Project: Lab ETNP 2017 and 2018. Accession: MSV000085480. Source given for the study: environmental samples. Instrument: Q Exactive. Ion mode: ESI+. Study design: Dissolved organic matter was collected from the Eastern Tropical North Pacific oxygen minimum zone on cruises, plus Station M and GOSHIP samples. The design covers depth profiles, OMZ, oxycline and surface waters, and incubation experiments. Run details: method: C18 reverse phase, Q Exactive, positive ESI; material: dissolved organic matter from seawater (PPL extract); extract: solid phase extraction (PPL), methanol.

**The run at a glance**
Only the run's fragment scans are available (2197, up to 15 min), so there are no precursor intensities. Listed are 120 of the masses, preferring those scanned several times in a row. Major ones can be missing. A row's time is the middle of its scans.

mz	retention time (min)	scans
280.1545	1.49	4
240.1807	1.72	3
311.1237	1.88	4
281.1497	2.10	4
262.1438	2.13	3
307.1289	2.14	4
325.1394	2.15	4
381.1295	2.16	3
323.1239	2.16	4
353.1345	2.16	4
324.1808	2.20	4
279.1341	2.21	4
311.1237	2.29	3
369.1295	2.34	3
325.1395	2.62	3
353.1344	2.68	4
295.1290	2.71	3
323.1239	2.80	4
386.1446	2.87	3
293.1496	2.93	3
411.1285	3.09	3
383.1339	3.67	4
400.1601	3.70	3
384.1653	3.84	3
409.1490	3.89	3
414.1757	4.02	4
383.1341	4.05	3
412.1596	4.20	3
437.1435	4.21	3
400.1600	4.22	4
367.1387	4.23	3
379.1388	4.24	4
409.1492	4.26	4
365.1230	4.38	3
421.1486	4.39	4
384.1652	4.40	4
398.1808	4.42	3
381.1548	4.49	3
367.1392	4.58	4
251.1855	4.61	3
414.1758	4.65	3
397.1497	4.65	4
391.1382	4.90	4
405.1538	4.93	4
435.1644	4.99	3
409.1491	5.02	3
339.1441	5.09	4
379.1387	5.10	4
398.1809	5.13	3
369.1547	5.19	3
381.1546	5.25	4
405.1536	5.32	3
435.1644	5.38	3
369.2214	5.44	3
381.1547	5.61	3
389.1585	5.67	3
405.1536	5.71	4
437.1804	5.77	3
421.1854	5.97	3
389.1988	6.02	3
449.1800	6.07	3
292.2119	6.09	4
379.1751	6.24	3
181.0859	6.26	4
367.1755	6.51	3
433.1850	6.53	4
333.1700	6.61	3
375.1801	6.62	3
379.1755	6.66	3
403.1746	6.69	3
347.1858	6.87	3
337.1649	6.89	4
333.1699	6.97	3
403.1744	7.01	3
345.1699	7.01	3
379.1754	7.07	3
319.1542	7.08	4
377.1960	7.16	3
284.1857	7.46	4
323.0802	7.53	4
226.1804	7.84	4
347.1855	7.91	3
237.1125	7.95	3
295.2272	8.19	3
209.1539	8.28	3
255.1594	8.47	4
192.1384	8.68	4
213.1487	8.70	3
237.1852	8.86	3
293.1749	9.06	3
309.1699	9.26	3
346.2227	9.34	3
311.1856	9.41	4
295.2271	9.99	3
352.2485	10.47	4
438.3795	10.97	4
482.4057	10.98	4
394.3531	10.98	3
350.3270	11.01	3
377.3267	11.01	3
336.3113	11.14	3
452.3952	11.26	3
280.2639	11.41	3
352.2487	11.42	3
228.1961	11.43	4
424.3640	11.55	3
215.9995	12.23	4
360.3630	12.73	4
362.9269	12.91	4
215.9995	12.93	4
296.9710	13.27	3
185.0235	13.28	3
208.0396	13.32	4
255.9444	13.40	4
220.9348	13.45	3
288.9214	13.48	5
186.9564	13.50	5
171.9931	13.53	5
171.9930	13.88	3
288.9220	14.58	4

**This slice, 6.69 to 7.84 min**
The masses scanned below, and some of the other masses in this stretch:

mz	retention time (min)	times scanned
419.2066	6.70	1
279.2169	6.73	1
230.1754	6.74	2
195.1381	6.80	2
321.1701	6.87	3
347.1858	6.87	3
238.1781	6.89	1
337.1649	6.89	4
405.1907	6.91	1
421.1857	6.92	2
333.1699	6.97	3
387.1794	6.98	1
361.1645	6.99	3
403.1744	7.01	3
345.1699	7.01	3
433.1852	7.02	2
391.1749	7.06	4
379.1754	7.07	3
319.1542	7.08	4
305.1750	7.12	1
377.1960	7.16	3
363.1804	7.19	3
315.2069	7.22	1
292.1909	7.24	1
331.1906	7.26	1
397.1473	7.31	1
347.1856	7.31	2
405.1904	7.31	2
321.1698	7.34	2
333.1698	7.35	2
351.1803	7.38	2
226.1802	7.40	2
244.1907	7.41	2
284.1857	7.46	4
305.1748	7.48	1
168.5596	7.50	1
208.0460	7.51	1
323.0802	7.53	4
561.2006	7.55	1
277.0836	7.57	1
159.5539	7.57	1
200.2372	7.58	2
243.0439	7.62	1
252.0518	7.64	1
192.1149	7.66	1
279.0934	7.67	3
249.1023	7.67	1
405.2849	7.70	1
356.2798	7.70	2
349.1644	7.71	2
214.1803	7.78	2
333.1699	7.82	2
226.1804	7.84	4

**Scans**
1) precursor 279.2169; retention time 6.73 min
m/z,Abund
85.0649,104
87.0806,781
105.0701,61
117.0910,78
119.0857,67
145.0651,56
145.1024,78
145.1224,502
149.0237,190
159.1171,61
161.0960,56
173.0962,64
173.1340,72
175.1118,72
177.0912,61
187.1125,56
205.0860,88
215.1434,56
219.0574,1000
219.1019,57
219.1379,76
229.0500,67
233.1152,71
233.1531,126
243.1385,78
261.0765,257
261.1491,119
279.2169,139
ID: Ion C14H31O5+, likely [M+H]+ of C14H30O5; structure open.

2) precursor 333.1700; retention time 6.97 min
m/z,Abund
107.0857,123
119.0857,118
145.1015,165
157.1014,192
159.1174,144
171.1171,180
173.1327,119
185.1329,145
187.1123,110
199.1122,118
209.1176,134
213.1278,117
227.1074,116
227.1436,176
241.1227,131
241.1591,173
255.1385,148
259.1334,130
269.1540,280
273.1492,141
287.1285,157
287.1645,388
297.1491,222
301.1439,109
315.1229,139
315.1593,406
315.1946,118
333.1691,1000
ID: The ion is C19H25O5+. Confidence 1.00.
Fragment ions: 333.1691 = precursor | 315.1593 = C19H23O4+ (H2O lost) | 301.1439 = C18H21O4+ (CH4O lost) | 297.1491 = C19H21O3+ (2 H2O lost) | 287.1645 = C18H23O3+ (CH2O2 lost) | 287.1285 = C17H19O4+ (C2H6O lost) | 273.1492 = C17H21O3+ (C2H4O2 lost) | 269.1540 = C18H21O2+ (CH2O2 + H2O lost) | 259.1334 = C16H19O3+ (C3H6O2 lost) | 255.1385 = C17H19O2+ (C2H6O3 lost) | 241.1591 = C17H21O+ (C2H4O4 lost) | 241.1227 = C16H17O2+ (C3H8O3 lost) | 227.1436 = C16H19O+ (C3H6O4 lost) | 227.1074 = C15H15O2+ (C4H10O3 lost) | 213.1278 = C15H17O+ (C4H8O4 lost) | 209.1176 = C12H17O3+ (C7H8O2 lost) | 199.1122 = C14H15O+ (C5H10O4 lost) | 187.1123 = C13H15O+ (C6H10O4 lost) | 185.1329 = C14H17+ (C5H8O5 lost) | 173.1327 = C13H17+ (C6H8O5 lost) | 171.1171 = C13H15+ (C6H10O5 lost) | 159.1174 = C12H15+ (C7H10O5 lost) | 157.1014 = C12H13+ (C7H12O5 lost) | 145.1015 = C11H13+ (C8H12O5 lost) | 119.0857 = C9H11+ | 107.0857 = C8H11+

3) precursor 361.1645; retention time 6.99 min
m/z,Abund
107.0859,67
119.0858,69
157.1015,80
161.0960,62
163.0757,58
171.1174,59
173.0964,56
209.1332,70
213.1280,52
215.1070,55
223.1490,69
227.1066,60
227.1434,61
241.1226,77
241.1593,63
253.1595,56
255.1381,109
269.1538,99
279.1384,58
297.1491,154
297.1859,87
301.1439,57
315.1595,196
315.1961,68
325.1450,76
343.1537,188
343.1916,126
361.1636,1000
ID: The ion is C20H25O6+. Confidence 1.00.
Fragment ions: 361.1636 = precursor | 343.1537 = C20H23O5+ (H2O lost) | 315.1595 = C19H23O4+ (CH2O2 lost) | 301.1439 = C18H21O4+ (C2H4O2 lost) | 297.1491 = C19H21O3+ (CH2O2 + H2O lost) | 279.1384 = C19H19O2+ | 269.1538 = C18H21O2+ (C2H4O4 lost) | 255.1381 = C17H19O2+ (C3H6O4 lost) | 253.1595 = C18H21O+ (C2H4O5 lost) | 241.1593 = C17H21O+ (C3H4O5 lost) | 241.1226 = C16H17O2+ (C4H8O4 lost) | 227.1434 = C16H19O+ (C4H6O5 lost) | 227.1066 = C15H15O2+ (C5H10O4 lost) | 223.1490 = C17H19+ (C3H6O6 lost) | 215.1070 = C14H15O2+ (C6H10O4 lost) | 213.1280 = C15H17O+ (C5H8O5 lost) | 209.1332 = C16H17+ (C4H8O6 lost) | 173.0964 = C12H13O+ (C8H12O5 lost) | 171.1174 = C13H15+ (C7H10O6 lost) | 163.0757 = C10H11O2+ (C10H14O4 lost) | 161.0960 = C11H13O+ | 157.1015 = C12H13+ | 119.0858 = C9H11+ | 107.0859 = C8H11+

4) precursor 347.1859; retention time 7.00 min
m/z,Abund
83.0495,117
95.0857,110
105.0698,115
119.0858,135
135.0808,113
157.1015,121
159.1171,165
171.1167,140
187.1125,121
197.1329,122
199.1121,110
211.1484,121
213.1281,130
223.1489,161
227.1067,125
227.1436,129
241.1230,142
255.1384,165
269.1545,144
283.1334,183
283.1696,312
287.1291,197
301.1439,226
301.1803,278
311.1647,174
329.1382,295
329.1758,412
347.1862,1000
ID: The ion is C20H27O5+. Confidence 1.00.
Fragment ions: 347.1862 = precursor | 329.1758 = C20H25O4+ (H2O lost) | 311.1647 = C20H23O3+ (2 H2O lost) | 301.1803 = C19H25O3+ (CH2O2 lost) | 301.1439 = C18H21O4+ (C2H6O lost) | 287.1291 = C17H19O4+ (C3H8O lost) | 283.1696 = C19H23O2+ (CH2O2 + H2O lost) | 283.1334 = C18H19O3+ | 269.1545 = C18H21O2+ (C2H6O3 lost) | 255.1384 = C17H19O2+ (C3H8O3 lost) | 241.1230 = C16H17O2+ (C4H10O3 lost) | 227.1436 = C16H19O+ (C4H8O4 lost) | 227.1067 = C15H15O2+ (C5H12O3 lost) | 223.1489 = C17H19+ (C3H8O5 lost) | 213.1281 = C15H17O+ (C5H10O4 lost) | 211.1484 = C16H19+ (C4H8O5 lost) | 199.1121 = C14H15O+ (C6H12O4 lost) | 197.1329 = C15H17+ (C5H10O5 lost) | 187.1125 = C13H15O+ (C7H12O4 lost) | 171.1167 = C13H15+ (C7H12O5 lost) | 159.1171 = C12H15+ (C8H12O5 lost) | 157.1015 = C12H13+ (C8H14O5 lost) | 135.0808 = C9H11O+ | 119.0858 = C9H11+ | 105.0698 = C8H9+ | 95.0857 = C7H11+ | 83.0495 = C5H7O+

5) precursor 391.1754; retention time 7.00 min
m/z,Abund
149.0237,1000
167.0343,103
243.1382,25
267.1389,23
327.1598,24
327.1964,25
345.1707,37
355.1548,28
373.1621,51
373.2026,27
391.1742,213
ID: Ion C21H27O7+, likely [M+H]+ of C21H26O7; structure open. Confidence 0.82.
Fragment ions: 391.1742 = precursor | 167.0343 = C8H7O4+ | 149.0237 = C8H5O3+

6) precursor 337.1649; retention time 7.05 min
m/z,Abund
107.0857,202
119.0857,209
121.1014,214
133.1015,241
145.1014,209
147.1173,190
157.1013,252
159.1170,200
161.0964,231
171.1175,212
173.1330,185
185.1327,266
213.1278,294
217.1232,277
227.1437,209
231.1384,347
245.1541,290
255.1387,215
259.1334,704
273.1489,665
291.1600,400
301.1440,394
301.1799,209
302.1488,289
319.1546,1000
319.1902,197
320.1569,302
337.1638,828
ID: Ion C18H25O6+, likely [M+H]+ of C18H24O6; structure open. Confidence 0.96.
Fragment ions: 337.1638 = precursor | 319.1546 = C18H23O5+ (H2O lost) | 301.1440 = C18H21O4+ (2 H2O lost) | 291.1600 = C17H23O4+ (CH2O2 lost) | 273.1489 = C17H21O3+ (CH2O2 + H2O lost) | 259.1334 = C16H19O3+ (C2H6O3 lost) | 255.1387 = C17H19O2+ | 245.1541 = C16H21O2+ (C2H4O4 lost) | 231.1384 = C15H19O2+ (C3H6O4 lost) | 227.1437 = C16H19O+ (C2H6O5 lost) | 217.1232 = C14H17O2+ (C4H8O4 lost) | 213.1278 = C15H17O+ (C3H8O5 lost) | 185.1327 = C14H17+ (C4H8O6 lost) | 173.1330 = C13H17+ (C5H8O6 lost) | 171.1175 = C13H15+ (C5H10O6 lost) | 161.0964 = C11H13O+ (C7H12O5 lost) | 159.1170 = C12H15+ (C6H10O6 lost) | 157.1013 = C12H13+ (C6H12O6 lost) | 147.1173 = C11H15+ (C7H10O6 lost) | 145.1014 = C11H13+ (C7H12O6 lost) | 133.1015 = C10H13+ | 121.1014 = C9H13+ | 119.0857 = C9H11+ | 107.0857 = C8H11+

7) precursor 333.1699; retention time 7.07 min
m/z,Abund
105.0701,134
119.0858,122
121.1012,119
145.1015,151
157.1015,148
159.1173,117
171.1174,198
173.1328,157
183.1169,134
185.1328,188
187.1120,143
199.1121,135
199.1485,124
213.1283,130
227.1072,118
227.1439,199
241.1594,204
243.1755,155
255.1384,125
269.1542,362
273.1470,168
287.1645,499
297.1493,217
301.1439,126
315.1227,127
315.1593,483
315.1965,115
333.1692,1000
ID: The ion is C19H25O5+. Confidence 1.00.
Fragment ions: 333.1692 = precursor | 315.1593 = C19H23O4+ (H2O lost) | 301.1439 = C18H21O4+ (CH4O lost) | 297.1493 = C19H21O3+ (2 H2O lost) | 287.1645 = C18H23O3+ (CH2O2 lost) | 269.1542 = C18H21O2+ (CH2O2 + H2O lost) | 255.1384 = C17H19O2+ (C2H6O3 lost) | 243.1755 = C17H23O+ (C2H2O4 lost) | 241.1594 = C17H21O+ (C2H4O4 lost) | 227.1439 = C16H19O+ (C3H6O4 lost) | 227.1072 = C15H15O2+ (C4H10O3 lost) | 213.1283 = C15H17O+ (C4H8O4 lost) | 199.1485 = C15H19+ (C4H6O5 lost) | 199.1121 = C14H15O+ (C5H10O4 lost) | 187.1120 = C13H15O+ (C6H10O4 lost) | 185.1328 = C14H17+ (C5H8O5 lost) | 183.1169 = C14H15+ (C5H10O5 lost) | 173.1328 = C13H17+ (C6H8O5 lost) | 171.1174 = C13H15+ (C6H10O5 lost) | 159.1173 = C12H15+ (C7H10O5 lost) | 157.1015 = C12H13+ (C7H12O5 lost) | 145.1015 = C11H13+ (C8H12O5 lost) | 121.1012 = C9H13+ | 119.0858 = C9H11+ | 105.0701 = C8H9+

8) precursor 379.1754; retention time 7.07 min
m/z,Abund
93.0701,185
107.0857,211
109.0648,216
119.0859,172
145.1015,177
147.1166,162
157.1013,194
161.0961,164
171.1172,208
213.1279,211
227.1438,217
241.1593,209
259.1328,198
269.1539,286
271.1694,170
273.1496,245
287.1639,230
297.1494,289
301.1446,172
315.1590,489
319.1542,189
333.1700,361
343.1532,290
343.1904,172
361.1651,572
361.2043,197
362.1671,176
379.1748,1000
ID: Ion C20H27O7+, likely [M+H]+ of C20H26O7; structure open. Confidence 0.90.
Fragment ions: 379.1748 = precursor | 361.1651 = C20H25O6+ (H2O lost) | 333.1700 = C19H25O5+ (CH2O2 lost) | 319.1542 = C18H23O5+ (C2H4O2 lost) | 315.1590 = C19H23O4+ (CH2O2 + H2O lost) | 301.1446 = C18H21O4+ (C2H6O3 lost) | 297.1494 = C19H21O3+ | 287.1639 = C18H23O3+ (C2H4O4 lost) | 273.1496 = C17H21O3+ (C3H6O4 lost) | 271.1694 = C18H23O2+ (C2H4O5 lost) | 269.1539 = C18H21O2+ (C2H6O5 lost) | 259.1328 = C16H19O3+ (C4H8O4 lost) | 241.1593 = C17H21O+ (C3H6O6 lost) | 227.1438 = C16H19O+ (C4H8O6 lost) | 213.1279 = C15H17O+ (C5H10O6 lost) | 171.1172 = C13H15+ | 161.0961 = C11H13O+ | 157.1013 = C12H13+ | 147.1166 = C11H15+ | 145.1015 = C11H13+ | 119.0859 = C9H11+ | 109.0648 = C7H9O+ | 107.0857 = C8H11+ | 93.0701 = C7H9+

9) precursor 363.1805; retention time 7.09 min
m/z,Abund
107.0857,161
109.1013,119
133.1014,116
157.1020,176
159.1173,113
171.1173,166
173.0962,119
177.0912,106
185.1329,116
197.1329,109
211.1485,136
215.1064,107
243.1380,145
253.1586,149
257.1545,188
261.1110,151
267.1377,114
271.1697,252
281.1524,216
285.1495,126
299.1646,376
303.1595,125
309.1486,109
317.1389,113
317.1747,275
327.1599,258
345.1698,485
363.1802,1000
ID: Ion C20H27O6+, likely [M+H]+ of C20H26O6; structure open. Confidence 0.90.
Fragment ions: 363.1802 = precursor | 345.1698 = C20H25O5+ (H2O lost) | 327.1599 = C20H23O4+ (2 H2O lost) | 317.1747 = C19H25O4+ (CH2O2 lost) | 317.1389 = C18H21O5+ (C2H6O lost) | 309.1486 = C20H21O3+ (3 H2O lost) | 303.1595 = C18H23O4+ (C2H4O2 lost) | 299.1646 = C19H23O3+ (CH2O2 + H2O lost) | 285.1495 = C18H21O3+ (C2H6O3 lost) | 271.1697 = C18H23O2+ (C2H4O4 lost) | 267.1377 = C18H19O2+ | 257.1545 = C17H21O2+ (C3H6O4 lost) | 253.1586 = C18H21O+ (C2H6O5 lost) | 243.1380 = C16H19O2+ (C4H8O4 lost) | 215.1064 = C14H15O2+ (C6H12O4 lost) | 211.1485 = C16H19+ (C4H8O6 lost) | 197.1329 = C15H17+ (C5H10O6 lost) | 185.1329 = C14H17+ (C6H10O6 lost) | 177.0912 = C11H13O2+ (C9H14O4 lost) | 173.0962 = C12H13O+ (C8H14O5 lost) | 171.1173 = C13H15+ (C7H12O6 lost) | 159.1173 = C12H15+ | 157.1020 = C12H13+ | 133.1014 = C10H13+ | 109.1013 = C8H13+ | 107.0857 = C8H11+

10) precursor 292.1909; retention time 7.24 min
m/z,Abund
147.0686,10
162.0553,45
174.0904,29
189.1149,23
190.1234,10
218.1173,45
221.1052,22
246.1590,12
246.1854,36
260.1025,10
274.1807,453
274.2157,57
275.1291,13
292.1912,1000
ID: Ion C17H26NO3+, likely [M+H]+ of C17H25NO3; structure open. Confidence 0.81.
Fragment ions: 292.1912 = precursor | 274.1807 = C17H24NO2+ (H2O lost) | 246.1854 = C16H24NO+ (CH2O2 lost) | 218.1173 = C13H16NO2+ (C4H10O lost) | 162.0553 = C9H8NO2+ (C8H18O lost)

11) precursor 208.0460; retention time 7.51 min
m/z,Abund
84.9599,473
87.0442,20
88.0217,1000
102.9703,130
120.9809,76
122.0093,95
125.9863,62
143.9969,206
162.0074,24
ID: Ion C7H14NO2S2+, likely [M+H]+ of C7H13NO2S2; structure open. Confidence 0.97.
Chance of each structure for C7H13NO2S2 [M+H]+: methyl 3-(dimethylcarbamothioylsulfanyl)propanoate, COC(=O)CCSC(=S)N(C)C 0.28 | CC(CC(=O)O)SC(=S)N(C)C (in silico) 0.07 | none of these 0.65
Fragment ions: 122.0093 = C3H8NS2+ (C4H6O2 lost) | 88.0217 = C3H6NS+ (C4H8O2S lost)

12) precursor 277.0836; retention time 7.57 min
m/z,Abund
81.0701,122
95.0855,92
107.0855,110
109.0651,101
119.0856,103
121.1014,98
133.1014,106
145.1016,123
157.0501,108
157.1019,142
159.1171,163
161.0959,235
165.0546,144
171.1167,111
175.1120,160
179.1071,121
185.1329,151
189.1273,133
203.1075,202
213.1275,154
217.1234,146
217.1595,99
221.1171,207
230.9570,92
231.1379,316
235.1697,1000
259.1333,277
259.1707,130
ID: Tentative composition C13H18KO4+. This ion alone may not settle the call. Confidence 0.66.
Fragment ions: 221.1171 = C13H17O3+ (HKO lost) | 203.1075 = C13H15O2+ | 179.1071 = C11H15O2+ (C2H3KO2 lost) | 175.1120 = C12H15O+ (CH3KO3 lost) | 165.0546 = C9H9O3+ (C4H9KO lost) | 161.0959 = C11H13O+ (C2H5KO3 lost) | 159.1171 = C12H15+ (CH3KO4 lost) | 157.1019 = C12H13+ | 157.0501 = C7H9O4+ (C6H9K lost) | 145.1016 = C11H13+ (C2H5KO4 lost) | 133.1014 = C10H13+ (C3H5KO4 lost) | 121.1014 = C9H13+ (C4H5KO4 lost) | 119.0856 = C9H11+ (C4H7KO4 lost) | 109.0651 = C7H9O+ (C6H9KO3 lost) | 107.0855 = C8H11+ (C5H7KO4 lost) | 95.0855 = C7H11+ (C6H7KO4 lost) | 81.0701 = C6H9+ (C7H9KO4 lost)

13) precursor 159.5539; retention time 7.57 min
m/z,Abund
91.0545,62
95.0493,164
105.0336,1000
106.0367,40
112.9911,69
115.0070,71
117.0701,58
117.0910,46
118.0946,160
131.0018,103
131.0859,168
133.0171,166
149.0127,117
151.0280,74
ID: Unassigned.

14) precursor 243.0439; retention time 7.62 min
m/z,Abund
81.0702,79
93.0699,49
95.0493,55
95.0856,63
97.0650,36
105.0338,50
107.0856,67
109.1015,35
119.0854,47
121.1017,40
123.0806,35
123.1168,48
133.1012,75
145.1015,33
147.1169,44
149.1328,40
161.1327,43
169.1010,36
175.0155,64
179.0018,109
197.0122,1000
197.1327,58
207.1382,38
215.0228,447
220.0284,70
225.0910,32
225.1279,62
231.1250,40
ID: Fragments with one fitting formula: 107.0856 C8H11+, 95.0856 C7H11+, 95.0493 C6H7O+, 81.0702 C6H9+.

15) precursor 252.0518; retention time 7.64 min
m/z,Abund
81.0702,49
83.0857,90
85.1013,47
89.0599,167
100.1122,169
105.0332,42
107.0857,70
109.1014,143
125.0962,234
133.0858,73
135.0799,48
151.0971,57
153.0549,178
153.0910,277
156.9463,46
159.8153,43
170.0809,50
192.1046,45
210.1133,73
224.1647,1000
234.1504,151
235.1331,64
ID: Fragments with one fitting formula: 153.0549 C8H9O3+, 133.0858 C6H13O3+, 107.0857 C8H11+, 100.1122 C6H14N+, 89.0599 C4H9O2+, 83.0857 C6H11+. Commonly read as 89.0599 (polyethylene glycol unit), though other structures fit.

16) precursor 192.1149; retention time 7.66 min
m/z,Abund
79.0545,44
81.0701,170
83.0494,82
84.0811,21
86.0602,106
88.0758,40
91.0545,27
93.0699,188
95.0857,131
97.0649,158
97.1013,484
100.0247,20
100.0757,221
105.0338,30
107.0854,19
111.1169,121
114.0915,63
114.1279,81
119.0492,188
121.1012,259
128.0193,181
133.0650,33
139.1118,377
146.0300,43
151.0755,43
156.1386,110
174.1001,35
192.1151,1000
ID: Ion C9H19ClNO+, likely [M+H]+ of C9H18ClNO; structure open. Confidence 0.78.
Chance of each structure for C9H18ClNO [M+H]+: 9-chlorononanamide, NC(=O)CCCCCCCCCl 0.44 | none of these 0.56
Fragment ions: 192.1151 = precursor | 156.1386 = C9H18NO+ (HCl lost) | 114.1279 = C7H16N+ (C2H3ClO lost) | 114.0915 = C6H12NO+ (C3H7Cl lost) | 111.1169 = C8H15+ (CH4ClNO lost) | 100.0757 = C5H10NO+ (C4H9Cl lost) | 97.1013 = C7H13+ (C2H6ClNO lost) | 97.0649 = C6H9O+ | 95.0857 = C7H11+ | 93.0699 = C7H9+ | 88.0758 = C4H10NO+ (C5H9Cl lost) | 86.0602 = C4H8NO+ (C5H11Cl lost) | 84.0811 = C5H10N+ (C4H9ClO lost) | 83.0494 = C5H7O+ | 81.0701 = C6H9+ | 79.0545 = C6H7+

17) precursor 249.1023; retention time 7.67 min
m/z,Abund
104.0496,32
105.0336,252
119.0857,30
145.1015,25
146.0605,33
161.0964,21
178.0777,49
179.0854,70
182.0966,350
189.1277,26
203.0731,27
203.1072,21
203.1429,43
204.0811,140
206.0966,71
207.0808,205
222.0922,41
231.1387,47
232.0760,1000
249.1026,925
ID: Ion C16H13N2O+, likely [M+H]+ of C16H12N2O; structure open. Confidence 0.97.
Chance of each structure for C16H12N2O [M+H]+: 2-cyano-3,3-diphenylprop-2-enamide, N#CC(C(N)=O)=C(c1ccccc1)c1ccccc1 0.51 | 5-imino-3,4-diphenylpyrrol-2-one, N=C1NC(=O)C(c2ccccc2)=C1c1ccccc1 0.03 | none of these 0.46
Fragment ions: 249.1026 = precursor | 232.0760 = C16H10NO+ (NH3 lost) | 222.0922 = C15H12NO+ (HCN lost) | 207.0808 = C15H11O+ (CH2N2 lost) | 206.0966 = C15H12N+ (HNCO lost) | 204.0811 = C15H10N+ (CH3NO lost) | 182.0966 = C13H12N+ (C3HNO lost) | 179.0854 = C14H11+ (C2H2N2O lost) | 105.0336 = C7H5O+ (C9H8N2 lost)

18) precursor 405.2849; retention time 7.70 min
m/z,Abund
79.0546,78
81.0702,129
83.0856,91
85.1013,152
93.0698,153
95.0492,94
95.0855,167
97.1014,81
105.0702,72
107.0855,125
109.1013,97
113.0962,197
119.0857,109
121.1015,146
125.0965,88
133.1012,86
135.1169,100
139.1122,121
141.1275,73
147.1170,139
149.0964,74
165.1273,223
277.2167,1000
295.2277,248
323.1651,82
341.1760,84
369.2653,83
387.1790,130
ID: Tentatively the lipid MG 18:1;O3 (C21H40O7, [M+H]+). Confidence 0.52.
Fragment ions: 295.2277 = C18H31O3+ | 277.2167 = C18H29O2+ | 165.1273 = C11H17O+ | 149.0964 = C10H13O+ | 147.1170 = C11H15+ | 141.1275 = C9H17O+ | 139.1122 = C9H15O+ | 135.1169 = C10H15+ | 133.1012 = C10H13+ | 125.0965 = C8H13O+ | 121.1015 = C9H13+ | 119.0857 = C9H11+ | 113.0962 = C7H13O+ | 109.1013 = C8H13+ | 107.0855 = C8H11+ | 105.0702 = C8H9+ | 97.1014 = C7H13+ | 95.0855 = C7H11+ | 95.0492 = C6H7O+ | 93.0698 = C7H9+ | 85.1013 = C6H13+ | 83.0856 = C6H11+ | 81.0702 = C6H9+ | 79.0546 = C6H7+

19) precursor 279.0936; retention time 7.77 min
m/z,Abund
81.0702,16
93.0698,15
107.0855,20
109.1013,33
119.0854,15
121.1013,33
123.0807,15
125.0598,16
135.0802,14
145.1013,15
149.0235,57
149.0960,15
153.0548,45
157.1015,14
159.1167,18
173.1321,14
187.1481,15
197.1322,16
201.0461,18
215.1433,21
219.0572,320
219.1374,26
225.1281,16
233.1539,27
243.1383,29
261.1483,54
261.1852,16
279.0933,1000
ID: Tentative composition C18H16OP+. A better scan would help confirm this.

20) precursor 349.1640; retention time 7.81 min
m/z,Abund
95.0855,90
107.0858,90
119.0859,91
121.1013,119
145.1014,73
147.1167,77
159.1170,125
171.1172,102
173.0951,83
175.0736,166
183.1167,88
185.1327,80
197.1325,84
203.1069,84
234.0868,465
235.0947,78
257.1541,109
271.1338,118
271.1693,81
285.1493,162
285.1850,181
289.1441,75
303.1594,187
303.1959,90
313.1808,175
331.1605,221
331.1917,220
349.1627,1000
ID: Tentative composition C17H26NaO6+. Confidence 0.73.
Fragment ions: 349.1627 = precursor | 289.1441 = C17H21O4+ | 271.1338 = C17H19O3+ | 257.1541 = C17H21O2+ | 235.0947 = C11H16NaO4+ (C6H10O2 lost) | 234.0868 = C11H15NaO4+• | 203.1069 = C13H15O2+ | 197.1325 = C15H17+ | 185.1327 = C14H17+ | 183.1167 = C14H15+ | 175.0736 = C9H12NaO2+ (C8H14O4 lost) | 171.1172 = C13H15+ | 159.1170 = C12H15+ (C5H11NaO6 lost) | 147.1167 = C11H15+ | 145.1014 = C11H13+ | 121.1013 = C9H13+ | 119.0859 = C9H11+ | 107.0858 = C8H11+ | 95.0855 = C7H11+

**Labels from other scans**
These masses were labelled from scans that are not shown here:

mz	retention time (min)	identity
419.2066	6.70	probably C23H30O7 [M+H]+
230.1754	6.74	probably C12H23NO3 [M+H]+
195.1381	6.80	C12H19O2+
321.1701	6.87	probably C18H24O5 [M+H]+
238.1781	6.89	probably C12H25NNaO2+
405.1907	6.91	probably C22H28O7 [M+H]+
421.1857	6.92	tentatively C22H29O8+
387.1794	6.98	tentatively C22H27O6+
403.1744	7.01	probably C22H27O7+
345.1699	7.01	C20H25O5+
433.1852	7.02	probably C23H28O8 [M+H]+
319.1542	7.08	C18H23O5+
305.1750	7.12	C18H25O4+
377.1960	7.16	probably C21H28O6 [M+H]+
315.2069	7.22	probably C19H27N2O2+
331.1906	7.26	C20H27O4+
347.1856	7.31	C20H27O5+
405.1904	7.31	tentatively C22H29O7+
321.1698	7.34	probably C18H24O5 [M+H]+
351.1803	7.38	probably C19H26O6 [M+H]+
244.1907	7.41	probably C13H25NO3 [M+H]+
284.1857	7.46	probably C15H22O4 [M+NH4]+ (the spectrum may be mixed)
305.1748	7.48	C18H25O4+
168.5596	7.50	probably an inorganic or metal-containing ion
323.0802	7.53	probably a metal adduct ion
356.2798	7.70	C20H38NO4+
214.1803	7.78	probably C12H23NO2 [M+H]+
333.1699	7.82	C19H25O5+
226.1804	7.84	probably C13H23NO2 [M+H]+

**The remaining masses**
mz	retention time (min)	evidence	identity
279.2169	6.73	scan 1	probably C14H30O5 [M+H]+
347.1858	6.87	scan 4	C20H27O5+
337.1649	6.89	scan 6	probably C18H24O6 [M+H]+
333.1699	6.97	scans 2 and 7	C19H25O5+
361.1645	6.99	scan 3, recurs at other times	C20H25O6+ (perhaps background, or a peak's tail)
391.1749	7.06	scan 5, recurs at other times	probably C21H26O7 [M+H]+ (perhaps background, or a peak's tail)
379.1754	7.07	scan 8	probably C20H26O7 [M+H]+
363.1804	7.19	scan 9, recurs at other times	probably C20H26O6 [M+H]+ (perhaps background, or a peak's tail)
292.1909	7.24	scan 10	probably C17H25NO3 [M+H]+
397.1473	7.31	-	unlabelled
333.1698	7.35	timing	probably [M+H-H2O]+ of the molecule that gives 351.1803 (C19H26O6)
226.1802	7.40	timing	probably [M+H-H2O]+ of the molecule that gives 244.1907 (C13H25NO3)
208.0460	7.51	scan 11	probably C7H13NO2S2 [M+H]+
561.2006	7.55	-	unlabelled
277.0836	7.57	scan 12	tentatively C13H18KO4+
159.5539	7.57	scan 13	unlabelled
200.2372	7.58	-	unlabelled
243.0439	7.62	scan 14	unlabelled
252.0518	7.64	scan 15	unlabelled
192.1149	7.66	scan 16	probably C9H18ClNO [M+H]+
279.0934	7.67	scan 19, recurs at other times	tentatively C18H16OP+ (perhaps background, or a peak's tail)
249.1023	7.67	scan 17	probably C16H12N2O [M+H]+
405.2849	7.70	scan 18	tentatively MG 18:1;O3, C21H40O7 [M+H]+
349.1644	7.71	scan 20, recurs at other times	tentatively C17H26NaO6+ (perhaps background, or a peak's tail)

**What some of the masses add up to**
- At 7.38 min, 2 masses probably come from one molecule, C19H26O6: 351.1803 [M+H]+ and 333.1698 [M+H-H2O]+.
- At 7.41 min, 2 masses probably come from one molecule, C13H25NO3: 244.1907 [M+H]+ and 226.1802 [M+H-H2O]+.